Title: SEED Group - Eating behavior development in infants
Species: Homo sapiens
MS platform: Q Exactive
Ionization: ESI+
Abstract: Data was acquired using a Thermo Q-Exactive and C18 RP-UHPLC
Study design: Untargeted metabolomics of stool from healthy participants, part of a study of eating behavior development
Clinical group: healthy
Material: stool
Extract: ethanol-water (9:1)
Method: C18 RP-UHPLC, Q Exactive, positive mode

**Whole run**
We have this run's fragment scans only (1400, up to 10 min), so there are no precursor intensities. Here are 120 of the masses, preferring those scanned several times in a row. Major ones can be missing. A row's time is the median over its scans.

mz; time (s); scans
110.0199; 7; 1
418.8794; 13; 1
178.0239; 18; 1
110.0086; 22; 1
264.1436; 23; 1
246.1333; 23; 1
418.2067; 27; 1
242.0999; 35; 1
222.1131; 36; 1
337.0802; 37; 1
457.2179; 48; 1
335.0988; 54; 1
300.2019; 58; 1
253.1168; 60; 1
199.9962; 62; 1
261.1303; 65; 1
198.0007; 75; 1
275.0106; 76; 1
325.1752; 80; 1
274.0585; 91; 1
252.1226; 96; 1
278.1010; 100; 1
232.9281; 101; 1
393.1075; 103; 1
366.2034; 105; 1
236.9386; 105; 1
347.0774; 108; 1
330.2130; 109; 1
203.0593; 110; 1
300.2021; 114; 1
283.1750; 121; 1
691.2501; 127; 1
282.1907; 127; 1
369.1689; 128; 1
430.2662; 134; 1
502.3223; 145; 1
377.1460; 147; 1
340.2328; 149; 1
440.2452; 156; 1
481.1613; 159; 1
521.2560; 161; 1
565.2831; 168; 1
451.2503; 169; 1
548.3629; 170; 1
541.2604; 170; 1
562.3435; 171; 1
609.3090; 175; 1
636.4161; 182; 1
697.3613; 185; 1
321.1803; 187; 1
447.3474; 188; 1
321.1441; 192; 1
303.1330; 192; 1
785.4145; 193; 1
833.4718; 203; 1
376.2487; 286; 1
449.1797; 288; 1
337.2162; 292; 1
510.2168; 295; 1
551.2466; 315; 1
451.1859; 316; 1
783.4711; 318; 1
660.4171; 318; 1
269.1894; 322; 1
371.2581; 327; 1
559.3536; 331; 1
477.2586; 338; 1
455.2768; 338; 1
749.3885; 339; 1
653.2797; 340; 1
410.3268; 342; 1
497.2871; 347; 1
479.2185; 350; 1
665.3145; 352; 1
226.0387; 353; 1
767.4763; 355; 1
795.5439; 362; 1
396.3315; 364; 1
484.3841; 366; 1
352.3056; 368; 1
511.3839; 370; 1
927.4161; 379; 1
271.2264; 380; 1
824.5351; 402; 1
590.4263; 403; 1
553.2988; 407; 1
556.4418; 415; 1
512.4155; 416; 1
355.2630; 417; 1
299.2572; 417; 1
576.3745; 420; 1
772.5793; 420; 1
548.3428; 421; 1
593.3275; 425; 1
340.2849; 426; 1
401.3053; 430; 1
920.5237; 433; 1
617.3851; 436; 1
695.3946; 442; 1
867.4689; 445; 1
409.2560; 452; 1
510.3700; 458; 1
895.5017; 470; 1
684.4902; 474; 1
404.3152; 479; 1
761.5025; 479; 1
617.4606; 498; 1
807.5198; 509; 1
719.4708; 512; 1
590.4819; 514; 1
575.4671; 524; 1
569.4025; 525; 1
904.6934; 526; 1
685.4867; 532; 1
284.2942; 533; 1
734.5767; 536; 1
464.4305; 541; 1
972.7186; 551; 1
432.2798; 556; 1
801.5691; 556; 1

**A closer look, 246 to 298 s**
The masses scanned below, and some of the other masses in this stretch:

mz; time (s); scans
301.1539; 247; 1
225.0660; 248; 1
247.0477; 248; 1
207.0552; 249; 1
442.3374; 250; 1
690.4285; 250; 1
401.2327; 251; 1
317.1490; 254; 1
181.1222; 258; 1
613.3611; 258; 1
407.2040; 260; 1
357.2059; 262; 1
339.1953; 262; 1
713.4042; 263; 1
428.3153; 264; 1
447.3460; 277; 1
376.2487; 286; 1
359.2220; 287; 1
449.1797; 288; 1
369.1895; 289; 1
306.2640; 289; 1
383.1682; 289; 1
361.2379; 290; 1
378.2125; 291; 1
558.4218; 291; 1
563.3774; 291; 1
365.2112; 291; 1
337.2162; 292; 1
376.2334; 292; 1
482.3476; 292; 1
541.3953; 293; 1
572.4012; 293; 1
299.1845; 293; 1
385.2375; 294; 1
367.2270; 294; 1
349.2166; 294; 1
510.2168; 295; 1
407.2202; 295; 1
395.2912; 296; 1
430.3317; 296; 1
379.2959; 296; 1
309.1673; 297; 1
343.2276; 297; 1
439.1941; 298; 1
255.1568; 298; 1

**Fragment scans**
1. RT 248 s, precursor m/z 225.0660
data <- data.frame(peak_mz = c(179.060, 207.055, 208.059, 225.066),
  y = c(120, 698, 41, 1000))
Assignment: [M+H]+ of C13H8N2O2: phenazine-1-carboxylic acid, O=C(O)c1cccc2nc3ccccc3nc12. Likely class: Diazanaphthalenes.
Peaks: 179.060 C12H7N2+; 207.055 C13H7N2O+; 225.066 C13H9N2O2+ precursor
Candidates for C13H8N2O2 [M+H]+, with the chance of each: phenazine-1-carboxylic acid, O=C(O)c1cccc2nc3ccccc3nc12, p=95%; other, p=5%

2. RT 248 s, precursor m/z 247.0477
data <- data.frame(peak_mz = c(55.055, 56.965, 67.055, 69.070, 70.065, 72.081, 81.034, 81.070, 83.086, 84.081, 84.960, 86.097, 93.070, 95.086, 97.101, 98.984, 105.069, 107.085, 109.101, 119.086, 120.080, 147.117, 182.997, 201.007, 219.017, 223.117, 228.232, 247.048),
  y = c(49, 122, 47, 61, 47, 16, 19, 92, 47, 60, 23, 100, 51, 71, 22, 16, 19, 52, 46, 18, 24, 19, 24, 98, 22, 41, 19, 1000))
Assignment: Appears at about the same time as scan 1, and together they fit one molecule, C13H8N2O2, as [M+H]+ there and [M+Na]+ here. Without that clue: Precursor loses C2H4 to 219.017. Small ions: 95.086 C7H11+, 93.070 C7H9+, 84.081 C5H10N+, 83.086 C6H11+, 81.070 C6H9+, 81.034 C5H5O+, 72.081 C4H10N+, 70.065 C4H8N+, 69.070 C5H9+, 67.055 C5H7+, 55.055 C4H7+. Possible markers: 84.081 (lysine or pipecolate immonium), 70.065 (proline immonium).

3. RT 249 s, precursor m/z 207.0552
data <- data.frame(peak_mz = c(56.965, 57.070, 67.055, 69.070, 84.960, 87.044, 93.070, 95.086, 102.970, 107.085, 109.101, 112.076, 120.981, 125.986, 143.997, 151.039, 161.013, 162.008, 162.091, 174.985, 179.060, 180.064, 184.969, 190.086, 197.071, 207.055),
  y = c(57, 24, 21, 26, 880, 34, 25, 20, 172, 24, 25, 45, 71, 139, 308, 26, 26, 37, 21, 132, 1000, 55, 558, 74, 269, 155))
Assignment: Composition C13H7N2O+; not identified further. This ion alone may not settle the call. Some main peaks are unassigned, so the spectrum may be mixed.

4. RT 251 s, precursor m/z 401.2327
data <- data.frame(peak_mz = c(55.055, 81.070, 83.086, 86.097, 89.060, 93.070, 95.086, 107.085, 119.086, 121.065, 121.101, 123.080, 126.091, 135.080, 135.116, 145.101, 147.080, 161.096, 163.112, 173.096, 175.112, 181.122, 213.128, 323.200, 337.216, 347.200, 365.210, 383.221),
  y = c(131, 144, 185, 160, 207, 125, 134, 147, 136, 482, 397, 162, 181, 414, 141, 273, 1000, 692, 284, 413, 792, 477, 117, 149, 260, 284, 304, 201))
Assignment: Formula only (level 4): ion C24H33O5+; adduct uncertain.
Peaks: 55.055 C4H7+; 81.070 C6H9+; 83.086 C6H11+; 93.070 C7H9+; 95.086 C7H11+; 107.085 C8H11+; 119.086 C9H11+; 121.065 C8H9O+; 121.101 C9H13+; 123.080 C8H11O+; 135.080 C9H11O+; 135.116 C10H15+; 145.101 C11H13+; 147.080 C10H11O+; 161.096 C11H13O+; 163.112 C11H15O+; 173.096 C12H13O+; 175.112 C12H15O+; 181.122 C11H17O2+; 213.128 C15H17O+; 323.200 C22H27O2+; 337.216 C23H29O2+; 347.200 C24H27O2+; 365.210 C24H29O3+; 383.221 C24H31O4+

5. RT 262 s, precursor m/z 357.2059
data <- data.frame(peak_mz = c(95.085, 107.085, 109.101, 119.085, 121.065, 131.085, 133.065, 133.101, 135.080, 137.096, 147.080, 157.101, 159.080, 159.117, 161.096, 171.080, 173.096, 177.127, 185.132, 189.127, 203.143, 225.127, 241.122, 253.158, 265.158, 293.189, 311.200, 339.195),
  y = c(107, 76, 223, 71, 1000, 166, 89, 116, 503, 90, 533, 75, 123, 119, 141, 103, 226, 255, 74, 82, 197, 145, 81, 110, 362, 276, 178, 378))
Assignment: Composition C22H29O4+; not identified further. Likely class: Steroids and steroid derivatives.
Peaks: 95.085 C7H11+; 107.085 C8H11+; 109.101 C8H13+; 119.085 C9H11+; 121.065 C8H9O+; 131.085 C10H11+; 133.065 C9H9O+; 135.080 C9H11O+; 137.096 C9H13O+; 147.080 C10H11O+; 157.101 C12H13+; 159.080 C11H11O+; 159.117 C12H15+; 161.096 C11H13O+; 171.080 C12H11O+; 173.096 C12H13O+; 177.127 C12H17O+; 185.132 C14H17+; 189.127 C13H17O+; 203.143 C14H19O+; 225.127 C16H17O+; 241.122 C16H17O2+; 253.158 C18H21O+; 265.158 C19H21O+; 293.189 C21H25O+; 311.200 C21H27O2+; 339.195 C22H27O3+

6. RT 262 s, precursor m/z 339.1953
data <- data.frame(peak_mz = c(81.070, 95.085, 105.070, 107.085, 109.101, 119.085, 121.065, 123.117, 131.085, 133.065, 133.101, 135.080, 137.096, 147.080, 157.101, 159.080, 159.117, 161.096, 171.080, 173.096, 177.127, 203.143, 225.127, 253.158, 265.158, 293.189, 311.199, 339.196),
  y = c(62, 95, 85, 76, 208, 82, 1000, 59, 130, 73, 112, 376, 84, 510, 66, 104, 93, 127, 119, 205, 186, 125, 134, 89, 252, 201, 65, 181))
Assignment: Level 3: related to the [M+H]+ ion of 17alpha-Ethinylestradiol-3-methylether, C#CC1(O)CCC2C3CCc4cc(OC)ccc4C3CCC21C, with +CO (+27.9949 Da). Formula C22H26O3, [M+H]+. The formula is firmer than the structure.
Peaks: 81.070 C6H9+; 95.085 C7H11+; 105.070 C8H9+; 107.085 C8H11+; 109.101 C8H13+; 119.085 C9H11+; 121.065 C8H9O+; 131.085 C10H11+; 133.065 C9H9O+; 135.080 C9H11O+; 137.096 C9H13O+; 147.080 C10H11O+; 159.080 C11H11O+; 159.117 C12H15+; 161.096 C11H13O+; 171.080 C12H11O+; 173.096 C12H13O+; 177.127 C12H17O+; 225.127 C16H17O+; 265.158 C19H21O+; 293.189 C21H25O+; 311.199 C21H27O2+; 339.196 C22H27O3+ precursor

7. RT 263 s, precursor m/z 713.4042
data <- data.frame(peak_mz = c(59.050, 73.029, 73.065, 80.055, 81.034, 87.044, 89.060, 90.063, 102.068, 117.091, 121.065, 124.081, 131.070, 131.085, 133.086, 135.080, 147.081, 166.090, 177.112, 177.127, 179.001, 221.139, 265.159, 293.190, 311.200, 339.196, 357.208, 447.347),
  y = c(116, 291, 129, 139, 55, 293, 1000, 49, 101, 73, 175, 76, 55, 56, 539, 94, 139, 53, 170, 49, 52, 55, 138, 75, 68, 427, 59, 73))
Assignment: Best ion formula, uncertain: C44H57O8+.
Peaks: 59.050 C3H7O+; 73.029 C3H5O2+; 73.065 C4H9O+; 81.034 C5H5O+; 87.044 C4H7O2+; 117.091 C6H13O2+; 121.065 C8H9O+; 131.070 C6H11O3+; 131.085 C10H11+; 135.080 C9H11O+; 147.081 C10H11O+; 177.127 C12H17O+; 265.159 C19H21O+; 293.190 C21H25O+; 311.200 C21H27O2+; 339.196 C22H27O3+; 357.208 C22H29O4+; 447.347 C28H47O4+

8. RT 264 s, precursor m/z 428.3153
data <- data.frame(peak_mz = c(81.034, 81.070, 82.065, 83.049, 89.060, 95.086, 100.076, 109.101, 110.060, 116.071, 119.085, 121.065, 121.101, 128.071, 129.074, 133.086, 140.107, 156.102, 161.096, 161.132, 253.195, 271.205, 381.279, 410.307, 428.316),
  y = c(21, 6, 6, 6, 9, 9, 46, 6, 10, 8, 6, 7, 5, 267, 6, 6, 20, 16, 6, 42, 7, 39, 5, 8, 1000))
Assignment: C27H42NO3+; most likely C27H41NO3 as [M+H]+. No structure assigned.
Peaks: 81.034 C5H5O+; 100.076 C5H10NO+; 128.071 C6H10NO2+; 140.107 C8H14NO+; 156.102 C8H14NO2+; 161.132 C12H17+; 271.205 C19H27O+; 428.316 C27H42NO3+ precursor

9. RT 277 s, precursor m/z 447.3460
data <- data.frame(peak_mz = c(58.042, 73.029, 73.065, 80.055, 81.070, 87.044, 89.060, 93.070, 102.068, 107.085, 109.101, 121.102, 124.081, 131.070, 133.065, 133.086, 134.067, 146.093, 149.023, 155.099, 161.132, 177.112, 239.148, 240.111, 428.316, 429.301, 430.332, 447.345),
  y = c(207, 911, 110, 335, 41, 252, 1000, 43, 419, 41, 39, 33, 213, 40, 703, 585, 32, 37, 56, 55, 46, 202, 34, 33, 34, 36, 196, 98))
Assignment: Small ions: 89.060 C4H9O2+, 87.044 C4H7O2+, 73.065 C4H9O+, 73.029 C3H5O2+. Possible markers: 89.060 (polyethylene glycol unit).

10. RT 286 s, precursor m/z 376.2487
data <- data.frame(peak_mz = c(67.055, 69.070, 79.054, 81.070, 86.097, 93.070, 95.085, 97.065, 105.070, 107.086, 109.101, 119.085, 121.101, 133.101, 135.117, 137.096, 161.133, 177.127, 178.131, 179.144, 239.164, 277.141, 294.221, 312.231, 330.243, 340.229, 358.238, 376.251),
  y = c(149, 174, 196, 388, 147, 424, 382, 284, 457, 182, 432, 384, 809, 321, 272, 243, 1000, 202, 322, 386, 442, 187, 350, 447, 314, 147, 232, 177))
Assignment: Composition C22H34NO4+; not identified further.
Peaks: 67.055 C5H7+; 69.070 C5H9+; 79.054 C6H7+; 81.070 C6H9+; 86.097 C5H12N+; 93.070 C7H9+; 95.085 C7H11+; 97.065 C6H9O+; 105.070 C8H9+; 107.086 C8H11+; 109.101 C8H13+; 119.085 C9H11+; 121.101 C9H13+; 135.117 C10H15+; 137.096 C9H13O+; 161.133 C12H17+; 177.127 C12H17O+; 179.144 C12H19O+; 239.164 C14H23O3+; 294.221 C21H28N+; 312.231 C21H30NO+; 330.243 C21H32NO2+; 340.229 C22H30NO2+; 358.238 C22H32NO3+; 376.251 C22H34NO4+ precursor

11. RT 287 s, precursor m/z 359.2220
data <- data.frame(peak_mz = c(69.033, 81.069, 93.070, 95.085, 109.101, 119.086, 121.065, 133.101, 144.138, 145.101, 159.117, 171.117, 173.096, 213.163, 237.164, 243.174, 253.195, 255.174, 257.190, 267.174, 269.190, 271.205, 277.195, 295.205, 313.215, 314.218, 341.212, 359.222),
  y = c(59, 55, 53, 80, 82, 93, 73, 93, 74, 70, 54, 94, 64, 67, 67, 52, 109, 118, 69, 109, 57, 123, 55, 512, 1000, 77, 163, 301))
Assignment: C22H31O4+; most likely C22H30O4 as [M+H]+. No structure assigned.
Peaks: 69.033 C4H5O+; 81.069 C6H9+; 93.070 C7H9+; 95.085 C7H11+; 109.101 C8H13+; 119.086 C9H11+; 121.065 C8H9O+; 145.101 C11H13+; 159.117 C12H15+; 171.117 C13H15+; 173.096 C12H13O+; 213.163 C16H21+; 237.164 C18H21+; 243.174 C17H23O+; 253.195 C19H25+; 255.174 C18H23O+; 257.190 C18H25O+; 267.174 C19H23O+; 269.190 C19H25O+; 271.205 C19H27O+; 277.195 C21H25+; 295.205 C21H27O+; 313.215 C21H29O2+; 341.212 C22H29O3+; 359.222 C22H31O4+ precursor
Candidates for C22H30O4 [M+H]+, with the chance of each: CC(=O)C1CCC2C3CCC4=CC(=O)CCC4(C)C3C(OC=O)CC12C, p=15%; CC(=O)C1CCC2C3CCC4=CC(=O)CC(C(=O)O)C4(C)C3CCC12C, p=6%; 3-hydroxy-9-oxo-9,10-seco-23,24-bisnor-1,3,5-cholatrienoate, Cc1ccc(O)cc1CCC1C(=O)CCC2(C)C(C(C)C(=O)O)CCC12, p=5%; other, p=74%

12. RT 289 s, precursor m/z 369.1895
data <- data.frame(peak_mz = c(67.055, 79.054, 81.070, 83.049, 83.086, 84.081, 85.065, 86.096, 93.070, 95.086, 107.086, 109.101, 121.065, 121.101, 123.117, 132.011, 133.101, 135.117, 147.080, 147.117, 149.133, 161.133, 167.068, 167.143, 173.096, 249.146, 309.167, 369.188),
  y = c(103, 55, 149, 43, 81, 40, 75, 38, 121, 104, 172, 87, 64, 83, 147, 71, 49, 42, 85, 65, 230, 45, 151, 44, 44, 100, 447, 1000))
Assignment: C17H30NaO7+; most likely C17H30O7 as [M+Na]+. No structure assigned.
Peaks: 67.055 C5H7+; 79.054 C6H7+; 81.070 C6H9+; 83.049 C5H7O+; 83.086 C6H11+; 85.065 C5H9O+; 93.070 C7H9+; 95.086 C7H11+; 107.086 C8H11+; 109.101 C8H13+; 121.065 C8H9O+; 121.101 C9H13+; 123.117 C9H15+; 135.117 C10H15+; 147.080 C10H11O+; 147.117 C11H15+; 149.133 C11H17+; 161.133 C12H17+; 167.068 C7H12NaO3+; 167.143 C11H19O+; 173.096 C12H13O+; 249.146 C13H22NaO3+; 309.167 C15H26NaO5+; 369.188 C17H30NaO7+ precursor

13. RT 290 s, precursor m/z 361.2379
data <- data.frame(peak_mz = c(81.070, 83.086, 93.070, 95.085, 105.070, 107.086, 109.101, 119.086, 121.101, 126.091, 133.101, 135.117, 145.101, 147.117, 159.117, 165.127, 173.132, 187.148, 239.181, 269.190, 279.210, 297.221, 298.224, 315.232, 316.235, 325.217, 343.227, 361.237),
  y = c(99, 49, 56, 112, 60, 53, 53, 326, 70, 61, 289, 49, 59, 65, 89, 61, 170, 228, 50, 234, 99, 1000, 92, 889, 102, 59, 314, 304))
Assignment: C22H33O4+; most likely C22H32O4 as [M+H]+. No structure assigned.
Peaks: 81.070 C6H9+; 83.086 C6H11+; 93.070 C7H9+; 95.085 C7H11+; 105.070 C8H9+; 107.086 C8H11+; 109.101 C8H13+; 119.086 C9H11+; 121.101 C9H13+; 135.117 C10H15+; 145.101 C11H13+; 147.117 C11H15+; 159.117 C12H15+; 165.127 C11H17O+; 173.132 C13H17+; 187.148 C14H19+; 269.190 C19H25O+; 279.210 C21H27+; 297.221 C21H29O+; 315.232 C21H31O2+; 325.217 C22H29O2+; 343.227 C22H31O3+; 361.237 C22H33O4+ precursor
Candidates for C22H32O4 [M+H]+, with the chance of each: CC(C(=O)O)C1CCC2C3CCC4CC5CCC4(C)C3(O5)C(=O)CC12C, p=19%; CC(C(=O)O)C1CCC2C3CCC4CC(=O)CCC4(C)C3C(=O)CC12C, p=6%; CC(C(=O)O)C1CCC2C3CCC4CC(O)CCC4(C)C3=CC(=O)C12C, p=5%; other, p=70%

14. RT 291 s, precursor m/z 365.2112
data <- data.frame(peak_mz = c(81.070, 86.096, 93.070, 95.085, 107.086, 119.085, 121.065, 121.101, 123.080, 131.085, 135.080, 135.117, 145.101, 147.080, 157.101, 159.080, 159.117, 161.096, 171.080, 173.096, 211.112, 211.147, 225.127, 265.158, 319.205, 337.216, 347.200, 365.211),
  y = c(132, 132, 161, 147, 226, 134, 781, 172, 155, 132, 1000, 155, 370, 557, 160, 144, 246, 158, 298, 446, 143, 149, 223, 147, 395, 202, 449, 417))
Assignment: Formula only (level 4): ion C24H29O3+; adduct uncertain.
Peaks: 81.070 C6H9+; 93.070 C7H9+; 95.085 C7H11+; 107.086 C8H11+; 119.085 C9H11+; 121.065 C8H9O+; 121.101 C9H13+; 123.080 C8H11O+; 131.085 C10H11+; 135.080 C9H11O+; 135.117 C10H15+; 145.101 C11H13+; 147.080 C10H11O+; 157.101 C12H13+; 159.080 C11H11O+; 159.117 C12H15+; 161.096 C11H13O+; 171.080 C12H11O+; 173.096 C12H13O+; 211.112 C15H15O+; 211.147 C16H19+; 225.127 C16H17O+; 265.158 C19H21O+; 319.205 C23H27O+; 337.216 C23H29O2+; 347.200 C24H27O2+; 365.211 C24H29O3+ precursor

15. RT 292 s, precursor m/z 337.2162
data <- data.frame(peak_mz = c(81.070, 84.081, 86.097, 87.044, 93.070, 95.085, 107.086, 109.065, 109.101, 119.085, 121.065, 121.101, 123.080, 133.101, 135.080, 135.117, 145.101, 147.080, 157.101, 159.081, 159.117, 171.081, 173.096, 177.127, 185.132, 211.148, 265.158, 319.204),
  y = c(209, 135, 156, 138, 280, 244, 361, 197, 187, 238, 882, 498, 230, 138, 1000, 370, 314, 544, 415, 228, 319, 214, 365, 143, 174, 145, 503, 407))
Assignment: Small ions: 159.117 C12H15+, 157.101 C12H13+, 145.101 C11H13+, 135.117 C10H15+, 135.080 C9H11O+, 123.080 C8H11O+, 121.101 C9H13+, 121.065 C8H9O+, 119.085 C9H11+, 109.101 C8H13+, 109.065 C7H9O+, 107.086 C8H11+, 95.085 C7H11+, 93.070 C7H9+, 87.044 C4H7O2+, 86.097 C5H12N+, 84.081 C5H10N+, 81.070 C6H9+. Possible markers: 86.097 (leucine or isoleucine immonium).

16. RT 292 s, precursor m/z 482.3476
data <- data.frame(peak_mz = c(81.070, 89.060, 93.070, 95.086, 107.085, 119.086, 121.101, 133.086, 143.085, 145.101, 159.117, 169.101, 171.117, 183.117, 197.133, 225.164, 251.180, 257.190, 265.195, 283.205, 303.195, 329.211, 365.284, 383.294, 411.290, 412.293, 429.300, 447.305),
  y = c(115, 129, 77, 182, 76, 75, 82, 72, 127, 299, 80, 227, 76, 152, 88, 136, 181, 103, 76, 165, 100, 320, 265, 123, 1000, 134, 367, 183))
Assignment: C27H48NO6+; most likely C27H44O6 as [M+NH4]+. No structure assigned. Likely class: Steroids and steroid derivatives.
Peaks: 81.070 C6H9+; 93.070 C7H9+; 95.086 C7H11+; 107.085 C8H11+; 119.086 C9H11+; 121.101 C9H13+; 143.085 C11H11+; 145.101 C11H13+; 159.117 C12H15+; 169.101 C13H13+; 171.117 C13H15+; 183.117 C14H15+; 197.133 C15H17+; 225.164 C17H21+; 251.180 C19H23+; 257.190 C18H25O+; 265.195 C20H25+; 365.284 C26H37O+; 383.294 C26H39O2+; 411.290 C27H39O3+; 429.300 C27H41O4+
Candidates for C27H44O6 [M+NH4]+, with the chance of each: Ecdysone, CC(C(O)CCC(C)(C)O)C1CCC2(O)C3=CC(=O)C4CC(O)C(O)CC4(C)C3CCC12C, p=15%; Ponasterone A, CC(C)CCC(O)C(C)(O)C1CCC2(O)C3=CC(=O)C4CC(O)C(O)CC4(C)C3CCC12C, p=8%; CC(=CCCC(C)C1CCC2C3C(O)CC4CC(O)CC(O)C4(C)C3CC(O)C12C)C(=O)O, p=3%; other, p=74%

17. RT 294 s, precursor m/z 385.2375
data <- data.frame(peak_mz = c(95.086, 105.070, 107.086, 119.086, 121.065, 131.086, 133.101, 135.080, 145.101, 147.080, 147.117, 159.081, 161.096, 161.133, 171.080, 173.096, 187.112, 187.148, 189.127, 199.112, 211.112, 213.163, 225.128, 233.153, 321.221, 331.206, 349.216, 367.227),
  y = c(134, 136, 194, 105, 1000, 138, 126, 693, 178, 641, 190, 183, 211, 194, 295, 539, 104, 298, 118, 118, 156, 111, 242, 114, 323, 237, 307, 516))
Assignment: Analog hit: prednisolone | CC12C=CC(=O)C=C1CCC1C2C(O)CC2(C)C1CCC2(O)C(=O)CO | [M+H-H2O]+ | delta +42.0470 | +C3H6. Ion formula C24H33O4+. The formula is firmer than the structure.
Peaks: 95.086 C7H11+; 105.070 C8H9+; 107.086 C8H11+; 119.086 C9H11+; 121.065 C8H9O+; 131.086 C10H11+; 135.080 C9H11O+; 145.101 C11H13+; 147.080 C10H11O+; 147.117 C11H15+; 159.081 C11H11O+; 161.096 C11H13O+; 161.133 C12H17+; 171.080 C12H11O+; 173.096 C12H13O+; 187.112 C13H15O+; 187.148 C14H19+; 189.127 C13H17O+; 199.112 C14H15O+; 211.112 C15H15O+; 225.128 C16H17O+; 321.221 C23H29O+; 331.206 C24H27O+; 349.216 C24H29O2+; 367.227 C24H31O3+

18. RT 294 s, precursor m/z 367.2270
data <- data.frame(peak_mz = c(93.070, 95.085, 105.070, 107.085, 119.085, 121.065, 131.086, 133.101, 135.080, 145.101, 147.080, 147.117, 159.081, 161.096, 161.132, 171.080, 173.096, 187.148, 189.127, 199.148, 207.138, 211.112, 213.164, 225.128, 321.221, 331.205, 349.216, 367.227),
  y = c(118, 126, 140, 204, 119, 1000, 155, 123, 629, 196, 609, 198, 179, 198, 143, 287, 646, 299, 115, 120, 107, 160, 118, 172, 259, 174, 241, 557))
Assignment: Composition C24H31O3+; not identified further. Likely class: Steroids and steroid derivatives.
Peaks: 93.070 C7H9+; 95.085 C7H11+; 105.070 C8H9+; 107.085 C8H11+; 119.085 C9H11+; 121.065 C8H9O+; 131.086 C10H11+; 135.080 C9H11O+; 145.101 C11H13+; 147.080 C10H11O+; 147.117 C11H15+; 159.081 C11H11O+; 161.096 C11H13O+; 161.132 C12H17+; 171.080 C12H11O+; 173.096 C12H13O+; 187.148 C14H19+; 189.127 C13H17O+; 199.148 C15H19+; 207.138 C13H19O2+; 211.112 C15H15O+; 213.164 C16H21+; 225.128 C16H17O+; 321.221 C23H29O+; 331.205 C24H27O+; 349.216 C24H29O2+; 367.227 C24H31O3+ precursor

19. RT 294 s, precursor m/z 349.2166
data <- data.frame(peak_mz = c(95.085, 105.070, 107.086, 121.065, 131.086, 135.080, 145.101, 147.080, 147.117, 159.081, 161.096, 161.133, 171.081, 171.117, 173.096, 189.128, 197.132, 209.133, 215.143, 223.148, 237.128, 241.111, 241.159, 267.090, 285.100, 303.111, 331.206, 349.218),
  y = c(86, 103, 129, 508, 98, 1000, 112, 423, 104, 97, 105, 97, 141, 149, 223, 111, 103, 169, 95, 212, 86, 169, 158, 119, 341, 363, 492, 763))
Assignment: Composition C24H29O2+; not identified further.
Peaks: 95.085 C7H11+; 105.070 C8H9+; 107.086 C8H11+; 121.065 C8H9O+; 131.086 C10H11+; 135.080 C9H11O+; 145.101 C11H13+; 147.080 C10H11O+; 147.117 C11H15+; 159.081 C11H11O+; 161.096 C11H13O+; 161.133 C12H17+; 171.081 C12H11O+; 171.117 C13H15+; 173.096 C12H13O+; 189.128 C13H17O+; 197.132 C15H17+; 209.133 C16H17+; 215.143 C15H19O+; 223.148 C17H19+; 237.128 C17H17O+; 241.159 C17H21O+; 331.206 C24H27O+; 349.218 C24H29O2+ precursor
Candidates for C24H30O3 [M+H-H2O]+, with the chance of each: Drospirenone, CC12CCC(=O)C=C1C1CC1C1C2CCC2(C)C1C1CC1C21CCC(=O)O1, p=47%; other, p=53%

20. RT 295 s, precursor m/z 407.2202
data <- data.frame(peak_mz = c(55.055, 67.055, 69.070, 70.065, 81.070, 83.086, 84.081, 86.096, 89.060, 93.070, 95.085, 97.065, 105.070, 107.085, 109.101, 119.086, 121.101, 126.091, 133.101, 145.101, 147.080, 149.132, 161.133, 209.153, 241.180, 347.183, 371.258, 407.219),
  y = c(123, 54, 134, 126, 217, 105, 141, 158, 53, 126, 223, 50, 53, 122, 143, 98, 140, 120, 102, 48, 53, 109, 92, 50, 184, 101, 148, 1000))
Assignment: Small ions: 161.133 C12H17+, 149.132 C11H17+, 145.101 C11H13+, 126.091 C7H12NO+, 121.101 C9H13+, 119.086 C9H11+, 109.101 C8H13+, 107.085 C8H11+, 105.070 C8H9+, 97.065 C6H9O+, 95.085 C7H11+, 93.070 C7H9+, 89.060 C4H9O2+, 86.096 C5H12N+, 84.081 C5H10N+, 83.086 C6H11+, 81.070 C6H9+, 70.065 C4H8N+, 69.070 C5H9+, 67.055 C5H7+, 55.055 C4H7+. Possible markers: 89.060 (polyethylene glycol unit), 86.096 (leucine or isoleucine immonium), 84.081 (lysine or pipecolate immonium). Candidate ion formulas, none certain: C18H35N2O6S+, score 0.11.

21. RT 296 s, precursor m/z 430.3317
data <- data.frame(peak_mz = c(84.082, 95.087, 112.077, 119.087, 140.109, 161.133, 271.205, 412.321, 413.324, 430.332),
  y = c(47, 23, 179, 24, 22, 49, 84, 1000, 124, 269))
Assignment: C27H44NO3+; most likely C27H43NO3 as [M+H]+. No structure assigned. A better scan would help confirm this.
Peaks: 161.133 C12H17+; 271.205 C19H27O+; 412.321 C27H42NO2+; 430.332 C27H44NO3+ precursor
Candidates for C27H43NO3 [M+H]+, with the chance of each: CC1CNC2C(C)C3C(CC4C5CCC6CC(=O)CCC6(C)C5CCC43C)OC2(O)C1 (in silico), p=9%; CC1CNC2C(C)C3CCC4C5CCC6CC(O)CCC6(C)C5CC4(C)C3OC23OC13, p=3%; CC1CNC2(OC3CC4C5CCC6CC(=O)CCC6(C)C5CCC4(C)C3C2C)C(O)C1 (in silico), p=3%; other, p=85%

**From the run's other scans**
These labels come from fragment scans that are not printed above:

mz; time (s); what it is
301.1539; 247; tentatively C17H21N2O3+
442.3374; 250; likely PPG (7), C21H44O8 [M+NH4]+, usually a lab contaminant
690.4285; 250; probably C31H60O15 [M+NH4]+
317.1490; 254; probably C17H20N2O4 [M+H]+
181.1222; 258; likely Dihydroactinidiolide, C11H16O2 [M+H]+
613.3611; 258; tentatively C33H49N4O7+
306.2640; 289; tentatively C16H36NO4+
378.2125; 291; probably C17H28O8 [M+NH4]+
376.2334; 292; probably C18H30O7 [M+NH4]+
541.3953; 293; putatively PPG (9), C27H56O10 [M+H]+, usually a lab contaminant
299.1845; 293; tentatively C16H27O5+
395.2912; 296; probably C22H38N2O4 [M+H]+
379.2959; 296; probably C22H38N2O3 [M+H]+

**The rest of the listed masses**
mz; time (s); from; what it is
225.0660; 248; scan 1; phenazine-1-carboxylic acid, C13H8N2O2 [M+H]+
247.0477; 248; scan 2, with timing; probably [M+Na]+ of the molecule that gives 225.0660 (phenazine-1-carboxylic acid)
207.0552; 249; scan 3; probably C13H7N2O+ (the spectrum may be mixed)
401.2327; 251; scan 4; C24H33O5+
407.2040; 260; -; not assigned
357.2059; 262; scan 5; C22H29O4+
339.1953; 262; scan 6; probably C22H26O3 [M+H]+
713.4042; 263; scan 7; tentatively C44H57O8+
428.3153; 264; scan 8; probably C27H41NO3 [M+H]+
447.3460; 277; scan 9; not assigned
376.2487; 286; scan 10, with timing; probably [M+NH4]+ of the molecule that gives 359.2220 (C22H30O4)
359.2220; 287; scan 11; probably C22H30O4 [M+H]+
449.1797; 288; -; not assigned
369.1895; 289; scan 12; probably C17H30O7 [M+Na]+
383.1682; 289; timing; probably [M+Na]+ of the molecule that gives 378.2125 (C17H28O8)
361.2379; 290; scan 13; probably C22H32O4 [M+H]+
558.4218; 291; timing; probably [M+NH4]+ of the molecule that gives 541.3953 (putatively PPG (9)), usually a lab contaminant
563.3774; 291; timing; probably [M+Na]+ of the molecule that gives 541.3953 (putatively PPG (9)), usually a lab contaminant
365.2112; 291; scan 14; C24H29O3+
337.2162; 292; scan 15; not assigned
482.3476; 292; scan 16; probably C27H44O6 [M+NH4]+
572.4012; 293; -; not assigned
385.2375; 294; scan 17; C24H33O4+
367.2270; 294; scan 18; C24H31O3+
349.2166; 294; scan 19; C24H29O2+
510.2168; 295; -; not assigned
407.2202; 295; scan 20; not assigned
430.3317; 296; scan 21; probably C27H43NO3 [M+H]+
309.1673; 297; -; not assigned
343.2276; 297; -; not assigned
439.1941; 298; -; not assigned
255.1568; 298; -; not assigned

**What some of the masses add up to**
- At 248 s, 2 masses probably come from one molecule, phenazine-1-carboxylic acid (C13H8N2O2): 225.0660 [M+H]+ and 247.0477 [M+Na]+.
- At 287 s, 2 masses probably come from one molecule, C22H30O4: 359.2220 [M+H]+ and 376.2487 [M+NH4]+.
- At 291 s, 2 masses probably come from one molecule, C17H28O8: 378.2125 [M+NH4]+ and 383.1682 [M+Na]+.
- At 293 s, 3 masses probably come from one molecule, putatively PPG (9) (C27H56O10), usually a lab contaminant: 541.3953 [M+H]+, 563.3774 [M+Na]+ and 558.4218 [M+NH4]+.